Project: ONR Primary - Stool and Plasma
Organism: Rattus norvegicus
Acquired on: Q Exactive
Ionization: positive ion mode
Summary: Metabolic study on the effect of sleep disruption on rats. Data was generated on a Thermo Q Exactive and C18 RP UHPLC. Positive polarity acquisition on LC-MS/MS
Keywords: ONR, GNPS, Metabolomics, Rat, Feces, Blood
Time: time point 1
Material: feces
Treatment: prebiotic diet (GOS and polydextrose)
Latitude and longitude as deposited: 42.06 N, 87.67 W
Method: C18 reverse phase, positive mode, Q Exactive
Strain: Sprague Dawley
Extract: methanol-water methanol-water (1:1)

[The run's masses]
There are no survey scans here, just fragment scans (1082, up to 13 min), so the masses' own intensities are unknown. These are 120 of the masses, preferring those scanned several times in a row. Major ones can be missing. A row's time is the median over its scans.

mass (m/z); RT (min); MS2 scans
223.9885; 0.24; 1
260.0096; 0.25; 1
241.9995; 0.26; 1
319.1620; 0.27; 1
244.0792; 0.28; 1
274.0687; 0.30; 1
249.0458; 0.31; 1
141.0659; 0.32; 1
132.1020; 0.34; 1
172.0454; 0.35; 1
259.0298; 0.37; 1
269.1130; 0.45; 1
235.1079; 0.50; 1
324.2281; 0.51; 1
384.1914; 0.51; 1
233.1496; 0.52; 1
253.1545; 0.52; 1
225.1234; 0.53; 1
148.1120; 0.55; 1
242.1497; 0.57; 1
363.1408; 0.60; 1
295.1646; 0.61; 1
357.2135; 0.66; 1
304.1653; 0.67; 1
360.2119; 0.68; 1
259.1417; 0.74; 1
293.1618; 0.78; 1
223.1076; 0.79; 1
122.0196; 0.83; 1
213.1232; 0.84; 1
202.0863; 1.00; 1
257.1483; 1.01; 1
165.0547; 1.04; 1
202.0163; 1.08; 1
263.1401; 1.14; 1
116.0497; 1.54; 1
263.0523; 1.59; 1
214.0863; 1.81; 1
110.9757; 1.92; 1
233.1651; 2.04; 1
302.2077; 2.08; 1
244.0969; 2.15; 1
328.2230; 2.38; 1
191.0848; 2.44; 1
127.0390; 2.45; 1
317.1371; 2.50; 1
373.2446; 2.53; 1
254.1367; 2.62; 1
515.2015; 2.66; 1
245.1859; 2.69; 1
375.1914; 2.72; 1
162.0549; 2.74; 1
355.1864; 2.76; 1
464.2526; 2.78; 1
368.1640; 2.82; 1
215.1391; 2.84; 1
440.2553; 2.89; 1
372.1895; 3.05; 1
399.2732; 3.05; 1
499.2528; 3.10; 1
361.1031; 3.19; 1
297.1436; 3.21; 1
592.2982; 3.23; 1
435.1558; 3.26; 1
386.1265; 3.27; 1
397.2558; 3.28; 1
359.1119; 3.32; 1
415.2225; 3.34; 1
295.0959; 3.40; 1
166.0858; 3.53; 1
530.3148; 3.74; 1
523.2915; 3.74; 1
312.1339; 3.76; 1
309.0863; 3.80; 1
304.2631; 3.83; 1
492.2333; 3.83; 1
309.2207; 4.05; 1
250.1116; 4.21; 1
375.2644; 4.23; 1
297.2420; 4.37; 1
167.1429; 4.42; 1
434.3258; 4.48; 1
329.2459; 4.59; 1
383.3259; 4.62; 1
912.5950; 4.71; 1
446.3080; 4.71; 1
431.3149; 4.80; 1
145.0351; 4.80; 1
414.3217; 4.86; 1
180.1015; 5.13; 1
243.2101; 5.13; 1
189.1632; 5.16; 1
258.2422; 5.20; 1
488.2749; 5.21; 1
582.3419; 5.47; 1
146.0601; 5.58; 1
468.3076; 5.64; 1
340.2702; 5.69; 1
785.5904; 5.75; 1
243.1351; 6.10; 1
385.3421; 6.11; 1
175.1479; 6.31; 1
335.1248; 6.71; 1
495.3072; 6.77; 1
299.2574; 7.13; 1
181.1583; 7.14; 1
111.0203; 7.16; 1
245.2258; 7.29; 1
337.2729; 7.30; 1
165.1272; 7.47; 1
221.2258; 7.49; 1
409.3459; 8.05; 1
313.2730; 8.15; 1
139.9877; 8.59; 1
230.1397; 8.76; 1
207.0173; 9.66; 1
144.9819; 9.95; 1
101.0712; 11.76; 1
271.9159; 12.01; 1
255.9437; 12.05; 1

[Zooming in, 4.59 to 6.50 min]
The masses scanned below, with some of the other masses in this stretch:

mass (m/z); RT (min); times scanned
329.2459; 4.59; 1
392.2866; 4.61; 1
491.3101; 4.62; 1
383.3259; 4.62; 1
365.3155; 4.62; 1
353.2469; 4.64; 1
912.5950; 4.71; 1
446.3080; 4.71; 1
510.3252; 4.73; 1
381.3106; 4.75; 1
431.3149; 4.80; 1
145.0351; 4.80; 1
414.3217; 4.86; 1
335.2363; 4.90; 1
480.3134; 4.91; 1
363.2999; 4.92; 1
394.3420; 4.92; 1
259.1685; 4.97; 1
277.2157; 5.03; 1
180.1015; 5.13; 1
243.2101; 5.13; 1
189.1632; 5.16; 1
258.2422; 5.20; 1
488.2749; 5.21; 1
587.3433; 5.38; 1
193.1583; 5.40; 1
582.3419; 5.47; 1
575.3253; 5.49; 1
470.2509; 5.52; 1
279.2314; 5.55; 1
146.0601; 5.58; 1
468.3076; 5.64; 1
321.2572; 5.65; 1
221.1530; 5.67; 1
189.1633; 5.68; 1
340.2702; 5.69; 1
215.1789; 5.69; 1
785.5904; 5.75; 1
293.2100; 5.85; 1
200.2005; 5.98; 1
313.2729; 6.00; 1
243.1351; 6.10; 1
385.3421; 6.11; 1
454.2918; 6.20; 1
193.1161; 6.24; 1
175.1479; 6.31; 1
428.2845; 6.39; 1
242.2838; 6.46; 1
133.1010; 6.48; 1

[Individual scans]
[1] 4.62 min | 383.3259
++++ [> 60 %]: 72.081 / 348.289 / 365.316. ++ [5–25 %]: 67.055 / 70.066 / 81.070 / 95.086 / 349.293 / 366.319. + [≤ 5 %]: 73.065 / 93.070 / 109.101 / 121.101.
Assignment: Ion C22H43N2O3+, likely [M+H]+ of C22H42N2O3; structure open. (p = 0.98).
Peak assignments:
67.055: C5H7+
70.066: C4H8N+
72.081: C4H10N+
73.065: C4H9O+
81.070: C6H9+
93.070: C7H9+
95.086: C7H11+
109.101: C8H13+
121.101: C9H13+
348.289: C22H38NO2+ (loss of H2O + NH3)
365.316: C22H41N2O2+ (loss of H2O)

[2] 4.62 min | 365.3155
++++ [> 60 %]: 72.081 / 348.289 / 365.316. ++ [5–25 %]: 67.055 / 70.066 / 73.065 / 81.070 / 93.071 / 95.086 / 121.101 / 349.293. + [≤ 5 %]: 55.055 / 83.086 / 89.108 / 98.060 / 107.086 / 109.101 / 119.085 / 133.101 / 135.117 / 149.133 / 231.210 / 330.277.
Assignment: Appears at about the same time as scan 1, and the two masses fit one molecule, C22H42N2O3, as [M+H]+ there and [M+H-H2O]+ here. The ion is then C22H41N2O2+.
Peak assignments:
55.055: C4H7+
67.055: C5H7+
70.066: C4H8N+
72.081: C4H10N+
73.065: C4H9O+
81.070: C6H9+
83.086: C6H11+
89.108: C4H13N2+
93.071: C7H9+
95.086: C7H11+
98.060: C5H8NO+
107.086: C8H11+
109.101: C8H13+
119.085: C9H11+
121.101: C9H13+
133.101: C10H13+
135.117: C10H15+
149.133: C11H17+
231.210: C17H27+
348.289: C22H38NO2+ (loss of NH3)
365.316: precursor

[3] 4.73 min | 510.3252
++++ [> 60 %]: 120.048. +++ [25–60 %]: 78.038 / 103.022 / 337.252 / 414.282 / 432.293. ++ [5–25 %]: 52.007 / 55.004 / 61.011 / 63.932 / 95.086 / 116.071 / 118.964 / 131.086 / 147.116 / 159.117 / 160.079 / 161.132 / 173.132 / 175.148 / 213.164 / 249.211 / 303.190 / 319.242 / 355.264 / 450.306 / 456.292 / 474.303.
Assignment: Ion C28H48NO5S+, likely [M+H]+ of C28H47NO5S; structure open. (p = 0.96). Class: Steroids and steroid derivatives.
Peak assignments:
61.011: C2H5S+
78.038: C2H8NS+
95.086: C7H11+
103.022: C4H7OS+
116.071: C5H10NO2+
120.048: C4H10NOS+
131.086: C10H11+
147.116: C11H15+
159.117: C12H15+
160.079: C7H14NOS+
161.132: C12H17+
173.132: C13H17+
175.148: C13H19+
213.164: C16H21+
355.264: C24H35O2+
414.282: C26H40NOS+
432.293: C26H42NO2S+ (loss of C2H6O3)
450.306: C26H44NO3S+ (loss of C2H4O2)
456.292: C28H42NO2S+ (loss of 3 H2O)
474.303: C28H44NO3S+ (loss of 2 H2O)
Possible structures for C28H47NO5S [M+H]+ (probability):
0.15 CC(=O)SCCNC(=O)CCC(C)C1CCC2C3C(O)C(O)C4CC(O)CCC4(C)C3CCC12C (in silico)
0.05 CC(=O)NCCSC(=O)CCC(C)C1CCC2C3C(O)C(O)C4CC(O)CCC4(C)C3CCC12C (in silico)
0.80 not listed

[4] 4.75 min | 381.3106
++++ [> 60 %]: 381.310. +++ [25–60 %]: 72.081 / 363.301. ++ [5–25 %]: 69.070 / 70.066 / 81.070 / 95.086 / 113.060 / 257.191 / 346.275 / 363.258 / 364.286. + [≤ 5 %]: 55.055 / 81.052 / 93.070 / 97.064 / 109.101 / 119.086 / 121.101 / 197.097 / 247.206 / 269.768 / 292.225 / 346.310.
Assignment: Composition C22H41N2O3+; not identified further. (p = 0.99).
Peak assignments:
55.055: C4H7+
69.070: C5H9+
70.066: C4H8N+
72.081: C4H10N+
81.070: C6H9+
93.070: C7H9+
95.086: C7H11+
97.064: C6H9O+
109.101: C8H13+
113.060: C6H9O2+
119.086: C9H11+
121.101: C9H13+
197.097: C14H13O+
247.206: C17H27O+
346.275: C22H36NO2+ (loss of H2O + NH3)
363.301: C22H39N2O2+ (loss of H2O)
364.286: C22H38NO3+ (loss of NH3)
381.310: precursor

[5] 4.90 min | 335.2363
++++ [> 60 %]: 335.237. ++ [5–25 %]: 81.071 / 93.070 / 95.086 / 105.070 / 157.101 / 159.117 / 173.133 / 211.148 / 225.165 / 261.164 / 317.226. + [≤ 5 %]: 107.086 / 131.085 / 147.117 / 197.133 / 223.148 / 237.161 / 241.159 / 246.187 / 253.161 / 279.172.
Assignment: Composition C24H31O+; not identified further. (p = 0.97).
Peak assignments:
81.071: C6H9+
93.070: C7H9+
95.086: C7H11+
105.070: C8H9+
107.086: C8H11+
131.085: C10H11+
147.117: C11H15+
157.101: C12H13+
159.117: C12H15+
173.133: C13H17+
197.133: C15H17+
211.148: C16H19+
223.148: C17H19+
225.165: C17H21+
241.159: C17H21O+ (loss of C7H10)
261.164: C20H21+ (loss of C4H10O)
317.226: C24H29+ (loss of H2O)
335.237: precursor

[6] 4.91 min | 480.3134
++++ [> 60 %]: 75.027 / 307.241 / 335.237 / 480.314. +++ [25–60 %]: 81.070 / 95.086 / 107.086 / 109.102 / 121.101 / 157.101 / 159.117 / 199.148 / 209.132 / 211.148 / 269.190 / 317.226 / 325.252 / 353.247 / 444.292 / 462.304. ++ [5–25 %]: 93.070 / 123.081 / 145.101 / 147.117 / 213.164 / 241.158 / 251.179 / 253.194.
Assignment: Ion C27H46NO4S+, likely [M+H]+ of C27H45NO4S; structure open. (p = 0.96). Class: Steroids and steroid derivatives.
Peak assignments:
75.027: C3H7S+
81.070: C6H9+
93.070: C7H9+
95.086: C7H11+
107.086: C8H11+
109.102: C8H13+
121.101: C9H13+
123.081: C8H11O+
145.101: C11H13+
147.117: C11H15+
157.101: C12H13+
159.117: C12H15+
199.148: C15H19+
209.132: C16H17+
211.148: C16H19+
213.164: C16H21+
251.179: C19H23+
269.190: C19H25O+
317.226: C24H29+
335.237: C24H31O+
353.247: C24H33O2+
462.304: C27H44NO3S+ (loss of H2O)
480.314: precursor
Possible structures for C27H45NO4S [M+H]+ (probability):
0.11 CSCCNC(=O)C=CC(C)C1CCC2C3C(O)C(O)C4CC(O)CCC4(C)C3CCC12C (in silico)
0.04 CSCCNC(=O)CC=C(C)C1CCC2C3C(O)CC4CC(O)CCC4(C)C3CC(O)C12C (in silico)
0.85 not listed

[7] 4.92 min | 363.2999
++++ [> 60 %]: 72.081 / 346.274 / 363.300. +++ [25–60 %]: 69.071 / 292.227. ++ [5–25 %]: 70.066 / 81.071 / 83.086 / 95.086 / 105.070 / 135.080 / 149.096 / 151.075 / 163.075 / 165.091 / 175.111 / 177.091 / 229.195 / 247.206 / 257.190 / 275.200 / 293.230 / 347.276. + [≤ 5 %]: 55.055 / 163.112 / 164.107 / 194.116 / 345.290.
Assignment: Ion C22H39N2O2+, likely [M+H]+ of C22H38N2O2; structure open. (p = 0.80).
Peak assignments:
55.055: C4H7+
69.071: C5H9+
70.066: C4H8N+
72.081: C4H10N+
81.071: C6H9+
83.086: C6H11+
95.086: C7H11+
105.070: C8H9+
135.080: C9H11O+
149.096: C10H13O+
151.075: C9H11O2+
163.075: C10H11O2+
163.112: C11H15O+
164.107: C10H14NO+
165.091: C10H13O2+
175.111: C12H15O+
177.091: C11H13O2+
229.195: C17H25+
247.206: C17H27O+
275.200: C18H27O2+ (loss of C4H12N2)
292.227: C18H30NO2+ (loss of C4H9N)
345.290: C22H37N2O+ (loss of H2O)
346.274: C22H36NO2+ (loss of NH3)
363.300: precursor

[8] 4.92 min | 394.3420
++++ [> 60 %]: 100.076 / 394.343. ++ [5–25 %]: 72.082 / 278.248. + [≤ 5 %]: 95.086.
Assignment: Ion C23H44N3O2+, likely [M+H]+ of C23H43N3O2; structure open. (p = 0.98).
Peak assignments:
72.082: C4H10N+
95.086: C7H11+
100.076: C5H10NO+
278.248: C18H32NO+
394.343: precursor
Possible structures for C23H43N3O2 [M+H]+ (probability):
0.15 CCCCCC=CCC=CCCCC(=O)NCCCCNCCCNC(C)=O (in silico)
0.85 not listed

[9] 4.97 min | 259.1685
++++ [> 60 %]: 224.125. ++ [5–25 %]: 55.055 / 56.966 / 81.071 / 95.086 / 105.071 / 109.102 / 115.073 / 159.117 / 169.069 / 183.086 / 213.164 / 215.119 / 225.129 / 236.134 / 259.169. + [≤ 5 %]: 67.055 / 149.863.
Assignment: Composition C17H23O2+; not identified further. This scan alone may not settle the call. Much of the strong signal is not assigned to this ion.

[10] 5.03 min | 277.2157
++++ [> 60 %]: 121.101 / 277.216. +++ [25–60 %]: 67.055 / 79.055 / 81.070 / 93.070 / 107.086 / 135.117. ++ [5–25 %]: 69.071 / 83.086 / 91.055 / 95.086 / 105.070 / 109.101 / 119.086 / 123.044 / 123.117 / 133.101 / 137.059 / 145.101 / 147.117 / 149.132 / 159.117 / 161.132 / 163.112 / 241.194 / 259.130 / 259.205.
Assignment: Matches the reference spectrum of FA 18:3;O: C18H30O3, ion [M+H-H2O]+. Class: fatty acid.
Peak assignments:
67.055: C5H7+
69.071: C5H9+
79.055: C6H7+
81.070: C6H9+
83.086: C6H11+
91.055: C7H7+
93.070: C7H9+
95.086: C7H11+
105.070: C8H9+
107.086: C8H11+
109.101: C8H13+
119.086: C9H11+
121.101: C9H13+
123.117: C9H15+
133.101: C10H13+
135.117: C10H15+
137.059: C8H9O2+
145.101: C11H13+
147.117: C11H15+
149.132: C11H17+
159.117: C12H15+
163.112: C11H15O+
277.216: precursor

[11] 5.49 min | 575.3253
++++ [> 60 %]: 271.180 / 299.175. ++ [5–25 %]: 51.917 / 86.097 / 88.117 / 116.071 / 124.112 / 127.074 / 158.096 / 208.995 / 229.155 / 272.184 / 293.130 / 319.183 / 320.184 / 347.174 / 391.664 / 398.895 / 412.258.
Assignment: By mass alone: 158.096 C11H12N+, 124.112 C8H14N+, 116.071 C5H10NO2+, 86.097 C5H12N+. Formula: undetermined. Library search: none.

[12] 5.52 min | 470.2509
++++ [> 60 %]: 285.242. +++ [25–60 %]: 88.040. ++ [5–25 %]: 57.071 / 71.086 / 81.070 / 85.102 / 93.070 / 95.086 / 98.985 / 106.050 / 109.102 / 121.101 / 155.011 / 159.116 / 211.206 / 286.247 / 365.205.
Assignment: Tentatively the lipid LPS 14:0 (C20H40NO9P, [M+H]+). (p = 0.58).
Peak assignments:
57.071: C4H9+
71.086: C5H11+
81.070: C6H9+
85.102: C6H13+
88.040: C3H6NO2+
93.070: C7H9+
95.086: C7H11+
98.985: H4O4P+
106.050: C3H8NO3+
109.102: C8H13+
121.101: C9H13+
155.011: C3H8O5P+
211.206: C14H27O+
285.242: C17H33O3+

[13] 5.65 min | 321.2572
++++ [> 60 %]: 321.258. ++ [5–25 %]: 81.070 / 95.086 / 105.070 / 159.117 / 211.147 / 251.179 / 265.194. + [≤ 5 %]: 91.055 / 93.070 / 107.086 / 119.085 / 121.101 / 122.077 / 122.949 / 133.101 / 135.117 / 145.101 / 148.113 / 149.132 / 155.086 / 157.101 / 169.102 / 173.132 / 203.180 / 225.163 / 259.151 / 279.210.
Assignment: Ion C24H33+, likely [M+H-2H2O]+ of C24H36O2; structure open. (p = 0.73).
Peak assignments:
81.070: C6H9+
91.055: C7H7+
93.070: C7H9+
95.086: C7H11+
105.070: C8H9+
107.086: C8H11+
119.085: C9H11+
121.101: C9H13+
133.101: C10H13+
135.117: C10H15+
145.101: C11H13+
149.132: C11H17+
155.086: C12H11+
157.101: C12H13+
159.117: C12H15+
169.102: C13H13+
173.132: C13H17+
203.180: C15H23+
225.163: C17H21+ (loss of C7H12)
251.179: C19H23+ (loss of C5H10)
321.258: precursor
Possible structures for C24H36O2 [M+H-2H2O]+ (probability):
0.19 CC12CCC(O)CC1=CC(O)C1C2CCC2(C)C(C3=CCCC3)CCC12
0.06 CC#CC(C)(O)C1CCC2C3CC=C4CC(O)CCC4(C)C3CCC21C
0.04 C=CCC1(O)CC2C3CC=C4CC(O)CCC4(C)C3CCC2(C)C1=CC
0.71 not listed

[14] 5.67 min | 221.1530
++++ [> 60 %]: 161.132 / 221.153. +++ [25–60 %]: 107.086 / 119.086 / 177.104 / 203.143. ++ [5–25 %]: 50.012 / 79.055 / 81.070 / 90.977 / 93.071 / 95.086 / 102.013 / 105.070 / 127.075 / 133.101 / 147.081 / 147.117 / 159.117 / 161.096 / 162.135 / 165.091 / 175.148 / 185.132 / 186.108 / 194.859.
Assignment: Ion C14H21O2+, likely [M+H]+ of C14H20O2; structure open. (p = 0.83).
Peak assignments:
79.055: C6H7+
81.070: C6H9+
93.071: C7H9+
95.086: C7H11+
105.070: C8H9+
107.086: C8H11+
119.086: C9H11+
127.075: C7H11O2+ (loss of C7H10)
133.101: C10H13+ (loss of C4H8O2)
147.081: C10H11O+ (loss of C4H10O)
147.117: C11H15+ (loss of C3H6O2)
159.117: C12H15+ (loss of C2H6O2)
161.096: C11H13O+ (loss of C3H8O)
161.132: C12H17+ (loss of C2H4O2)
165.091: C10H13O2+ (loss of C4H8)
175.148: C13H19+ (loss of CH2O2)
185.132: C14H17+ (loss of 2 H2O)
203.143: C14H19O+ (loss of H2O)
221.153: precursor

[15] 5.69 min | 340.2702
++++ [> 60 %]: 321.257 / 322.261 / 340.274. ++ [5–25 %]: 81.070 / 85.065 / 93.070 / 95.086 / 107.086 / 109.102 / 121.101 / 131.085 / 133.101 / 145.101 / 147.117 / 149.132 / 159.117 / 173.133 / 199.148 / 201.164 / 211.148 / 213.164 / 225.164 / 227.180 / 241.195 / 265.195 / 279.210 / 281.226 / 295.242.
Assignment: Precursor loses H2O to 322.261. By mass alone: 133.101 C10H13+, 131.085 C10H11+, 121.101 C9H13+, 109.102 C8H13+, 107.086 C8H11+, 95.086 C7H11+, 93.070 C7H9+, 85.065 C5H9O+, 81.070 C6H9+. Formula: undetermined. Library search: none.

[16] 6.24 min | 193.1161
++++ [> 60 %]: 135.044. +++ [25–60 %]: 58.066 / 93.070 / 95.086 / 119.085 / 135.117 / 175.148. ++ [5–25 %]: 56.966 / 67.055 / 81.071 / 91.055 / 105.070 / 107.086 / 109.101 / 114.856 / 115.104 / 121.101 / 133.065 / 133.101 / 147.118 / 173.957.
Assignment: Formula: undetermined. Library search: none.

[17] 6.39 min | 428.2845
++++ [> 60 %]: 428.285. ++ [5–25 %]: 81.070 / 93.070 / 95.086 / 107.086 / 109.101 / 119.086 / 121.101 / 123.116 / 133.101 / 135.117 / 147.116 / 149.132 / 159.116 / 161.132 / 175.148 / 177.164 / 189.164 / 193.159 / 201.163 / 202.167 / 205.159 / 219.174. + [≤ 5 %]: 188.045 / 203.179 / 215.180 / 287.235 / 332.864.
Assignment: Candidate ion formulas, none certain: C19H42NO9+ 0.53. Assuming C19H42NO9+: fragment formulas: 219.174 C15H23O+, 215.180 C16H23+, 205.159 C14H21O+, 203.179 C15H23+, 201.163 C15H21+, 193.159 C13H21O+, 189.164 C14H21+, 177.164 C13H21+, 175.148 C13H19+, 161.132 C12H17+, 159.116 C12H15+, 149.132 C11H17+, 135.117 C10H15+, 133.101 C10H13+, 123.116 C9H15+, 121.101 C9H13+, 119.086 C9H11+, 109.101 C8H13+, 107.086 C8H11+, 95.086 C7H11+, 93.070 C7H9+, 81.070 C6H9+. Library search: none.

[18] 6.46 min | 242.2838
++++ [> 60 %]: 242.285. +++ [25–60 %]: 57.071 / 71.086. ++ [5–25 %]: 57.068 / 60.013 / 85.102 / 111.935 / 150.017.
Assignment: Composition C16H36N+; not identified further. (p = 0.98). Class: Organonitrogen compounds. This scan alone may not settle the call.
Peak assignments:
57.071: C4H9+
71.086: C5H11+
85.102: C6H13+
242.285: precursor

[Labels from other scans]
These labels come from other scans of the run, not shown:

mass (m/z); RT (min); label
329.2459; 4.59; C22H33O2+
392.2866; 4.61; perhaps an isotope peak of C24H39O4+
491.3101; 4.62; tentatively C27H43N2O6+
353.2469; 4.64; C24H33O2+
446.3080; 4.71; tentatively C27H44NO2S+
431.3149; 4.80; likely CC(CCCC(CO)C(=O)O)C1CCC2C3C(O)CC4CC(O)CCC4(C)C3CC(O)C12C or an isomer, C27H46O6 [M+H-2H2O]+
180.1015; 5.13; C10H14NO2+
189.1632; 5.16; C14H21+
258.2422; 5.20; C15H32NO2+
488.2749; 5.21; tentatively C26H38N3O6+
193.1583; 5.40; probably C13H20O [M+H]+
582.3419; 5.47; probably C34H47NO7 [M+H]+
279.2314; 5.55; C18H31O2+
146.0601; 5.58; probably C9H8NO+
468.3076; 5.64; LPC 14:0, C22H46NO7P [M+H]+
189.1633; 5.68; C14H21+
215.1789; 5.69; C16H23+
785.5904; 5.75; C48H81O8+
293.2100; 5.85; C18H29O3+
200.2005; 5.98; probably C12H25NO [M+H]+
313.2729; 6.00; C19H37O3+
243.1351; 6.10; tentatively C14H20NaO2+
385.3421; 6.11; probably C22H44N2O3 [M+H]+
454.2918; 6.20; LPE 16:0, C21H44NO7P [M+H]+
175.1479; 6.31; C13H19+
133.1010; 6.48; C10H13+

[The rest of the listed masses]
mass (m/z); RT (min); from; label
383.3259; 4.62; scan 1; probably C22H42N2O3 [M+H]+
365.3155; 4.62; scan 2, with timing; probably [M+H-H2O]+ of the molecule that gives 383.3259 (C22H42N2O3)
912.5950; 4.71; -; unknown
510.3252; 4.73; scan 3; probably C28H47NO5S [M+H]+
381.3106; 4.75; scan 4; C22H41N2O3+
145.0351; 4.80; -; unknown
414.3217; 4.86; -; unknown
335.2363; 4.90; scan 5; C24H31O+
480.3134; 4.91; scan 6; probably C27H45NO4S [M+H]+
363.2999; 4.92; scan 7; probably C22H38N2O2 [M+H]+
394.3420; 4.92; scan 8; probably C23H43N3O2 [M+H]+
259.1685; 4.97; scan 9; probably C17H23O2+ (the spectrum may be mixed)
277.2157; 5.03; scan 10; putatively FA 18:3;O, C18H30O3 [M+H-H2O]+
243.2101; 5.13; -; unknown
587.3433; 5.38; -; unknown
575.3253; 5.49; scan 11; unknown
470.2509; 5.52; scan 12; tentatively LPS 14:0, C20H40NO9P [M+H]+
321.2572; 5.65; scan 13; probably C24H36O2 [M+H-2H2O]+
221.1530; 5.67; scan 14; probably C14H20O2 [M+H]+
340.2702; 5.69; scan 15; unknown
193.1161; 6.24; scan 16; unknown
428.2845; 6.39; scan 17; unknown
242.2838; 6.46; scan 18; probably C16H36N+

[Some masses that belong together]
- At 4.62 min, 2 masses probably come from one molecule, C22H42N2O3: 383.3259 [M+H]+ and 365.3155 [M+H-H2O]+.